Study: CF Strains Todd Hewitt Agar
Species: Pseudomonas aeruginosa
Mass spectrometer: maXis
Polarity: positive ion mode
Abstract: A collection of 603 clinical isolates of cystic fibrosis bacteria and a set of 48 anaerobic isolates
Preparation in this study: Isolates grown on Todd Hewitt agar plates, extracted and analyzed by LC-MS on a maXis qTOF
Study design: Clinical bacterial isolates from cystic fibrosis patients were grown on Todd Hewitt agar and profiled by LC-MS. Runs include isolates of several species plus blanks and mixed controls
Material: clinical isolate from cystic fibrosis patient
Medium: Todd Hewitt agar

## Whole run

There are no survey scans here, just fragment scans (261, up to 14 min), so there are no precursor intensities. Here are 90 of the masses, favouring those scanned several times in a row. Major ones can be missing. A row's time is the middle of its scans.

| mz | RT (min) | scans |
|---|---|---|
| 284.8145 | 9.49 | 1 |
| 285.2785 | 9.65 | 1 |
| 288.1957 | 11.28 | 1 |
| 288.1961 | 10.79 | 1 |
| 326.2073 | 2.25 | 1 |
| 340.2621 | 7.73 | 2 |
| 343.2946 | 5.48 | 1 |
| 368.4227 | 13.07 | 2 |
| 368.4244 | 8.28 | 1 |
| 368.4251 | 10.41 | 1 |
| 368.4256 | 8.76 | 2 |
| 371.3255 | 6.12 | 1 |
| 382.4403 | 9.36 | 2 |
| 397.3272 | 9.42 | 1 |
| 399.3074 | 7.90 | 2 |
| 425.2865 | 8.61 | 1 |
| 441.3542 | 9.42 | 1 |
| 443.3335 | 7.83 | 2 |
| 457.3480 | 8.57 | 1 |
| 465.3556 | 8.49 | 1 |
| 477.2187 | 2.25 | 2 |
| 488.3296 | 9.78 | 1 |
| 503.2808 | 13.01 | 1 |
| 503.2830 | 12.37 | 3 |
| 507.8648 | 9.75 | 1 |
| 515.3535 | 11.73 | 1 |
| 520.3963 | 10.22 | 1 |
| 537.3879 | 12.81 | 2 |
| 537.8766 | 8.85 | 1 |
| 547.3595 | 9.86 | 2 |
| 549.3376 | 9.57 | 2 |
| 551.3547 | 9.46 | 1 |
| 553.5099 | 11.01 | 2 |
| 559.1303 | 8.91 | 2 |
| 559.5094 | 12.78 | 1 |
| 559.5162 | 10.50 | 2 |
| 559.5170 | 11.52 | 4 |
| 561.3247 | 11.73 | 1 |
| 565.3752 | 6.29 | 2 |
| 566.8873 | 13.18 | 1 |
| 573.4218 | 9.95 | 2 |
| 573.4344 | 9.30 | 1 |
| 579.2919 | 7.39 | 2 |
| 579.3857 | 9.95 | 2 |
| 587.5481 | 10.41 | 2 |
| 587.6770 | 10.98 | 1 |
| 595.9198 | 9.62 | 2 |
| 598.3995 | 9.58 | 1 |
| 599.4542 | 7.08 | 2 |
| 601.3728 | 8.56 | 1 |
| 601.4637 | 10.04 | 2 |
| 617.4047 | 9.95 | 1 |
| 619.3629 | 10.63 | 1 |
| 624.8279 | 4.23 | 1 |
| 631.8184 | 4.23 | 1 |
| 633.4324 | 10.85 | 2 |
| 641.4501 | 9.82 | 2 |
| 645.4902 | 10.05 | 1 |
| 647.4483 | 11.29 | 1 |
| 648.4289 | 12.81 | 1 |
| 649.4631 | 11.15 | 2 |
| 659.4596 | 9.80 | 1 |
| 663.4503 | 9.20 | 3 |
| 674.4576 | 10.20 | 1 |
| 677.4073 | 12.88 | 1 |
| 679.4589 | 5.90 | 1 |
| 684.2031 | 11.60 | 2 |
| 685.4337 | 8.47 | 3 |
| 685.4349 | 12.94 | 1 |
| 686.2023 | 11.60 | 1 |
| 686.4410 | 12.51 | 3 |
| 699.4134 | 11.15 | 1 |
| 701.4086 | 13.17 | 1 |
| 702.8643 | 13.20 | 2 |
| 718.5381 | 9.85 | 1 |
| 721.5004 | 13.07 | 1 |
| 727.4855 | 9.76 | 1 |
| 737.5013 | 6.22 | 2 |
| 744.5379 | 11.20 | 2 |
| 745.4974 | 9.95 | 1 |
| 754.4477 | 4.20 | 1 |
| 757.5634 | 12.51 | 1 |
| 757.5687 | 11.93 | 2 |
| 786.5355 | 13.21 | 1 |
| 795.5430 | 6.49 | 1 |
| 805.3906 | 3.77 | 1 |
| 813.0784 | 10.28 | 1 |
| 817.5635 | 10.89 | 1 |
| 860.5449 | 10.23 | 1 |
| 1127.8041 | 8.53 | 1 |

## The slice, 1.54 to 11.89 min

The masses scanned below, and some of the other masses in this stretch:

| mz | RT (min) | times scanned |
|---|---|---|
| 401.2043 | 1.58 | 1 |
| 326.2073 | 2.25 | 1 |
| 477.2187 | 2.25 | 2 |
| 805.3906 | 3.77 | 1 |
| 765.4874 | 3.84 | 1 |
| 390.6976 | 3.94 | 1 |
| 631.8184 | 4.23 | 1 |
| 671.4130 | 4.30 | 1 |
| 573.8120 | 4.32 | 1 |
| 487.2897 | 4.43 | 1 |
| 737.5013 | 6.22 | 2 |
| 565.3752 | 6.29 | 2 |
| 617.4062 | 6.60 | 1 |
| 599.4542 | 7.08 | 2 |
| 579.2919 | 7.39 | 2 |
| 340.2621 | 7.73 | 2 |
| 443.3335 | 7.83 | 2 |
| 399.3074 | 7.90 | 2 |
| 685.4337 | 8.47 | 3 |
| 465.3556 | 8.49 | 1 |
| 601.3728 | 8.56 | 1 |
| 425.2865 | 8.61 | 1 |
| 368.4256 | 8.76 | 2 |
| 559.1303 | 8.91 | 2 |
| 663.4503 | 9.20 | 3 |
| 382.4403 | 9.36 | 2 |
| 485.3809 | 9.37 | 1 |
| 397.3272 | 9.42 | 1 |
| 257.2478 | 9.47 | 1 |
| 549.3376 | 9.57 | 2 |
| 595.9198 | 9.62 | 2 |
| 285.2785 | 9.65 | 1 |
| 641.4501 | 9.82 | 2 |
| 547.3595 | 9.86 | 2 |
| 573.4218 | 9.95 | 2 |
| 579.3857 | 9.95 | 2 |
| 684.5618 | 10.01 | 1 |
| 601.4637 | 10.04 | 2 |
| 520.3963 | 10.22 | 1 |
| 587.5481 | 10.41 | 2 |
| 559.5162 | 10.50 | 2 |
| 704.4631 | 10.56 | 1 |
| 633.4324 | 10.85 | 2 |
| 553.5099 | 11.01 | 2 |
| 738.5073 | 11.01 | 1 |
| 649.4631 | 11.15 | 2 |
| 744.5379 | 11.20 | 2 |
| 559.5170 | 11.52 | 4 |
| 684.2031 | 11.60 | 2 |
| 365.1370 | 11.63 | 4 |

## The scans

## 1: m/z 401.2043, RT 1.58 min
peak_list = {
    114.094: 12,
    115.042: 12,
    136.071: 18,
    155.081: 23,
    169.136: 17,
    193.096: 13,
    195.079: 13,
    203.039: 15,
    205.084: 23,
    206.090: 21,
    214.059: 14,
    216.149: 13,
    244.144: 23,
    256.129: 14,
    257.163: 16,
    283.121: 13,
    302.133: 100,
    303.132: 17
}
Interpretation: No formula scored well. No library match.

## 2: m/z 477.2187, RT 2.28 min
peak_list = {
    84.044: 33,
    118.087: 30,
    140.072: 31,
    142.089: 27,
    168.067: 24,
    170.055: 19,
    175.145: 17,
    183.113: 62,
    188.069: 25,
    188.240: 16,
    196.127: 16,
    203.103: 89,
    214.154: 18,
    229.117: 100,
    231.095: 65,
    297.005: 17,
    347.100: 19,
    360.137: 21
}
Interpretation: Best ion formula, uncertain: C19H33N4O10+. Confidence 0.58.
Annotated peaks:
84.044 C4H6NO+
170.055 C6H8N3O3+
175.145 C8H19N2O2+
183.113 C9H15N2O2+
188.069 C11H10NO2+
196.127 C6H18N3O4+
203.103 C8H15N2O4+
214.154 C10H20N3O2+
229.117 C10H17N2O4+
231.095 C9H15N2O5+
360.137 C14H22N3O8+

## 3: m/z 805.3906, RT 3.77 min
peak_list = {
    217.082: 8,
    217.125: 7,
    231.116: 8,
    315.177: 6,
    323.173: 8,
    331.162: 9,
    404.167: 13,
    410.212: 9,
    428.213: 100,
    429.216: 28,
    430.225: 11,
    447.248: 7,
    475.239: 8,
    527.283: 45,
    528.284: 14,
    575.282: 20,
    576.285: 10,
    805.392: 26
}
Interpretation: Best ion formula, uncertain: C37H57N8O10S+. Confidence 0.56.
Annotated peaks:
217.125 C11H21O2S+
805.392 precursor

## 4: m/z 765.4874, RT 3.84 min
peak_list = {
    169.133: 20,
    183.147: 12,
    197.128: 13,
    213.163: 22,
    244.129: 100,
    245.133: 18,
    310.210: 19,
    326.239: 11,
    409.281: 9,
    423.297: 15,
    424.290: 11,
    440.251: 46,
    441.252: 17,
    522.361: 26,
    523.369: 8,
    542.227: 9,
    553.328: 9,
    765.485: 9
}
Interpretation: Ion C37H65N8O9+, likely [M+H]+ of C37H64N8O9; structure open. A better scan would help confirm this. Confidence 0.81.
Annotated peaks:
169.133 C9H17N2O+
197.128 C10H17N2O2+
213.163 C16H21+
326.239 C12H32N5O5+
765.485 precursor

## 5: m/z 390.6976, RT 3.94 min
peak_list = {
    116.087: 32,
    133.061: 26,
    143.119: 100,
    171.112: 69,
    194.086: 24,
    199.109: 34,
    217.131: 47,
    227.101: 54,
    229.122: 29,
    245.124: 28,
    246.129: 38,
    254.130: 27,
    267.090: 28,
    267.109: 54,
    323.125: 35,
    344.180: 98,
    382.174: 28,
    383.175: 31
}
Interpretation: Small ions: 143.119 C7H15N2O+. No formula scored well. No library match.

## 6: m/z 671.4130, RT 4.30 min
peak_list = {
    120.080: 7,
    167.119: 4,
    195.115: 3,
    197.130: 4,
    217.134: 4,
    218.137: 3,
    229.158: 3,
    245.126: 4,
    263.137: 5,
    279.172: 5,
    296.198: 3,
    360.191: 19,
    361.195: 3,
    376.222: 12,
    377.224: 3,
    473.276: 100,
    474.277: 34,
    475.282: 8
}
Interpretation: Tentatively CC(C)CC(NC(=O)C(Cc1ccccc1)NC(=O)C1CCCN1C(=O)C1CCCN1C(=O)C(NC(=O)C(N)C(C)C)C(C)C)C(=O)O or a related isomer (C35H54N6O7, [M+H]+). Confidence 0.57. Class: Polypeptides.
Annotated peaks:
120.080 C8H10N+
167.119 C9H15N2O+
263.137 C14H19N2O3+
279.172 C20H23O+
360.191 C19H26N3O4+
376.222 C20H30N3O4+
473.276 C25H37N4O5+

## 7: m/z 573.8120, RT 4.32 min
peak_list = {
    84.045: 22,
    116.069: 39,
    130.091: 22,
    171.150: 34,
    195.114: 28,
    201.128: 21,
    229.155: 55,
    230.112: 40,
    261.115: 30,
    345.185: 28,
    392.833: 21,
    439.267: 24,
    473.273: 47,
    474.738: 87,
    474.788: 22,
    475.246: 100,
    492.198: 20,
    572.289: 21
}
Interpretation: Small ions: 171.150 C9H19N2O+, 116.069 C5H10NO2+, 84.045 C4H6NO+. Possible markers: 84.045 (glutamate or glutamine fragment). No formula scored well. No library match.

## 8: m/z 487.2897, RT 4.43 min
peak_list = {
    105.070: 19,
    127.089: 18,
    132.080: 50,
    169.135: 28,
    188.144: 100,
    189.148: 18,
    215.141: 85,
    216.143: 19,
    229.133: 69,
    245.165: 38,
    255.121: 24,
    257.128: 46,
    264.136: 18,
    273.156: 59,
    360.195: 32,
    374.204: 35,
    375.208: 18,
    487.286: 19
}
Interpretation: Ion C26H39N4O5+, likely [M+H]+ of C26H38N4O5; structure open. A better scan would help confirm this. Confidence 0.72.
Annotated peaks:
105.070 C8H9+
132.080 C9H10N+
188.144 C13H18N+
229.133 C14H17N2O+
245.165 C15H21N2O+
257.128 C15H17N2O2+
360.195 C24H26NO2+
374.204 C20H28N3O4+
375.208 C24H27N2O2+
487.286 precursor

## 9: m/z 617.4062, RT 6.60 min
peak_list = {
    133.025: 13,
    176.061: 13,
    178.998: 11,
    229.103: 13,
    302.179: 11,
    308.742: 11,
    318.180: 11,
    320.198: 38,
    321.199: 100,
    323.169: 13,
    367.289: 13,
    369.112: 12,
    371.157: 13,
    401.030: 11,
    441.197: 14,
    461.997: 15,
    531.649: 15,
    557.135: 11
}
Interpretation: Best ion formula, uncertain: C40H54N2NaO2+. Another ion of the same compound would help confirm this.

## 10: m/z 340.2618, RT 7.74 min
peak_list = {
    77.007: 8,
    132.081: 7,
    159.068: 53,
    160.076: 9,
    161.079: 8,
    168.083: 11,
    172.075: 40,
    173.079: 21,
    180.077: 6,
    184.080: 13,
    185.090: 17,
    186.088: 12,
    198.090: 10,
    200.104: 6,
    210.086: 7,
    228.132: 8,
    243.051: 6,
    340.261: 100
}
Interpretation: Ion C23H34NO+, likely [M+H]+ of C23H33NO; structure open.

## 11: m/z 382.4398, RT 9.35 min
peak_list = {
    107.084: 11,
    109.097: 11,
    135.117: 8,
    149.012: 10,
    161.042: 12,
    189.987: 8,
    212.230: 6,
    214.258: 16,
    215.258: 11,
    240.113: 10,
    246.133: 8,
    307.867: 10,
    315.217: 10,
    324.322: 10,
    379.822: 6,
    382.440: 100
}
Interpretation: Best ion formula, uncertain: C26H56N+. A better scan would help confirm this.

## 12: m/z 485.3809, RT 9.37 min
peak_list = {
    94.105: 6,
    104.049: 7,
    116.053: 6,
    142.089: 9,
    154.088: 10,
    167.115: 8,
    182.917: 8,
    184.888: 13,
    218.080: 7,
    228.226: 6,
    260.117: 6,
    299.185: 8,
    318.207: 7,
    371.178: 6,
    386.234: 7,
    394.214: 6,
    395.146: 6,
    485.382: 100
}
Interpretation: Small ions: 104.049 C7H6N+. No formula scored well. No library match.

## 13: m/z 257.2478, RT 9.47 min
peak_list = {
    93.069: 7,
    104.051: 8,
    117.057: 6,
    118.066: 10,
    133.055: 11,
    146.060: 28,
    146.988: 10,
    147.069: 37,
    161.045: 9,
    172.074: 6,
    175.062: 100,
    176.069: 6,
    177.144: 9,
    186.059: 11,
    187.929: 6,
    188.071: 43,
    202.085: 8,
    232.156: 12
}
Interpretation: Best ion formula, uncertain: C16H33O2+. A better scan would help confirm this. Some main peaks are unassigned, so the spectrum may be mixed.

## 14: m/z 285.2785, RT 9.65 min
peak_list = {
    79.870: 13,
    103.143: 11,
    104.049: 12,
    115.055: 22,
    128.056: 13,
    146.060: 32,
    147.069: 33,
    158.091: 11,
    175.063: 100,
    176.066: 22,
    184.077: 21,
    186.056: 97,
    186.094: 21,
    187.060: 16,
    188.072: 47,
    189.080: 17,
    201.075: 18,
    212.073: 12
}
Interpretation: No formula scored well. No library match.

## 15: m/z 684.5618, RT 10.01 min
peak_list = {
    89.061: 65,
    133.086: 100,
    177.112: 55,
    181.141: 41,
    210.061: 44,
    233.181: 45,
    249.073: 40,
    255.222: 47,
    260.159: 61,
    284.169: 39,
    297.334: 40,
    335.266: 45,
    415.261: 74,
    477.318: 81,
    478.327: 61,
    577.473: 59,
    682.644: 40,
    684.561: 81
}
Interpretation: Best ion formula, uncertain: C36H78NO10+.

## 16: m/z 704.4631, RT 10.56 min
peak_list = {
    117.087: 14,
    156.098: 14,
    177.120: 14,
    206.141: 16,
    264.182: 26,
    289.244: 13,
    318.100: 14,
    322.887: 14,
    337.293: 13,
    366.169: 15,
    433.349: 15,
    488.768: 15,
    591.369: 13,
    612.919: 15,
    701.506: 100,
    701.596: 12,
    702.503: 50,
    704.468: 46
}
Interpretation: No formula scored well. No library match.

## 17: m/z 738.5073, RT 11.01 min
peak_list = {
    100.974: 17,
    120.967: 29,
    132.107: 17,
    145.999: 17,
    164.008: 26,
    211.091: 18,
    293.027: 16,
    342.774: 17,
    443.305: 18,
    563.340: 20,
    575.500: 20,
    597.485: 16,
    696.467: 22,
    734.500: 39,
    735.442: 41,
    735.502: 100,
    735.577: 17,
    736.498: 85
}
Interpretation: Best ion formula, uncertain: C39H74NNaO8P+. Another ion of the same compound would help confirm this.

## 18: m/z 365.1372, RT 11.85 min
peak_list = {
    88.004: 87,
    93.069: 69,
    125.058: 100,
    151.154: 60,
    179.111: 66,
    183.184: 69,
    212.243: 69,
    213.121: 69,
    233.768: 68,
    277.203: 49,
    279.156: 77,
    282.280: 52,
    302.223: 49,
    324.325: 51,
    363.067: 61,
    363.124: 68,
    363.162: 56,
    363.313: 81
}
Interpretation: Best ion formula, uncertain: C20H22NaO5+. A better scan would help confirm this. Some main peaks are unassigned, so the spectrum may be mixed.

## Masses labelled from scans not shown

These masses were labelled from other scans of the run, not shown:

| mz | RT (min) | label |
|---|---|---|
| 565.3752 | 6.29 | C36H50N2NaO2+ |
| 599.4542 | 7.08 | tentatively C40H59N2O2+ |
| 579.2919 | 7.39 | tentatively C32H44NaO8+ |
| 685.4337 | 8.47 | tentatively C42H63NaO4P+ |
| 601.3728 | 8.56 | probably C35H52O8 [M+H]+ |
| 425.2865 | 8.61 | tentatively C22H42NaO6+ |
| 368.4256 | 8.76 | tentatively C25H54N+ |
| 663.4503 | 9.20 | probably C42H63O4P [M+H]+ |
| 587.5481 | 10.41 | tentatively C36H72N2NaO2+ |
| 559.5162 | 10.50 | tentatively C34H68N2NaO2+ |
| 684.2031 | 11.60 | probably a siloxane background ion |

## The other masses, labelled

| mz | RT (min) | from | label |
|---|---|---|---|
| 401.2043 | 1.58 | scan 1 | unlabelled |
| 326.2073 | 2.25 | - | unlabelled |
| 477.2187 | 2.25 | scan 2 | tentatively C19H33N4O10+ |
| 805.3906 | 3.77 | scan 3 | tentatively C37H57N8O10S+ |
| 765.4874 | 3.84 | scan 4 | probably C37H64N8O9 [M+H]+ |
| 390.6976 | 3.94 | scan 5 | unlabelled |
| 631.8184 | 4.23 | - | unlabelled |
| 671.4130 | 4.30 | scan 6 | tentatively CC(C)CC(NC(=O)C(Cc1ccccc1)NC(=O)C1CCCN1C(=O)C1CCCN1C(=O)C(NC(=O)C(N)C(C)C)C(C)C)C(=O)O or an isomer, C35H54N6O7 [M+H]+ |
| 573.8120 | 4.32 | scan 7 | unlabelled |
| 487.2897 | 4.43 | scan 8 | probably C26H38N4O5 [M+H]+ |
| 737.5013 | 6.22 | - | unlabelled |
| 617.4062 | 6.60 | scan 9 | tentatively C40H54N2NaO2+ |
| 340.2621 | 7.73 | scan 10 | probably C23H33NO [M+H]+ |
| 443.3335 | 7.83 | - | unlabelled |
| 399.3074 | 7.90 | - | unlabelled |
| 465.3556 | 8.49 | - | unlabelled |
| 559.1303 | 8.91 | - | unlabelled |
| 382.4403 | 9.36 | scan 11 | tentatively C26H56N+ |
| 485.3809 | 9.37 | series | probably an ethoxylated polymer, in a series with steps of C2H4O |
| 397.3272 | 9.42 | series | probably an ethoxylated polymer, in a series with steps of C2H4O |
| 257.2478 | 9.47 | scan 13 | tentatively C16H33O2+ (the spectrum may be mixed) |
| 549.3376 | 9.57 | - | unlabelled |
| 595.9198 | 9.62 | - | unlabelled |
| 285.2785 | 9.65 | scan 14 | unlabelled |
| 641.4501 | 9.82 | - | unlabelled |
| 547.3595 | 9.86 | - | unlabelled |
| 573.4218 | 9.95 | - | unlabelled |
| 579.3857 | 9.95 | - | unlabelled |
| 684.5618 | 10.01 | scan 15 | tentatively C36H78NO10+ |
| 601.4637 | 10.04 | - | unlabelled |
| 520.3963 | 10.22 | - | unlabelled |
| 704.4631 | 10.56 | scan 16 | unlabelled |
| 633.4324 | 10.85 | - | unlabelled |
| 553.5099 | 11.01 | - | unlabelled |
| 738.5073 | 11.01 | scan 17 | tentatively C39H74NNaO8P+ |
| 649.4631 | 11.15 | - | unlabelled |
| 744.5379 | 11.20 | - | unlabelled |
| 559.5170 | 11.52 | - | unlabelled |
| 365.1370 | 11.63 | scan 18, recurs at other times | tentatively C20H22NaO5+ (the spectrum may be mixed) (perhaps background, or a peak's tail) |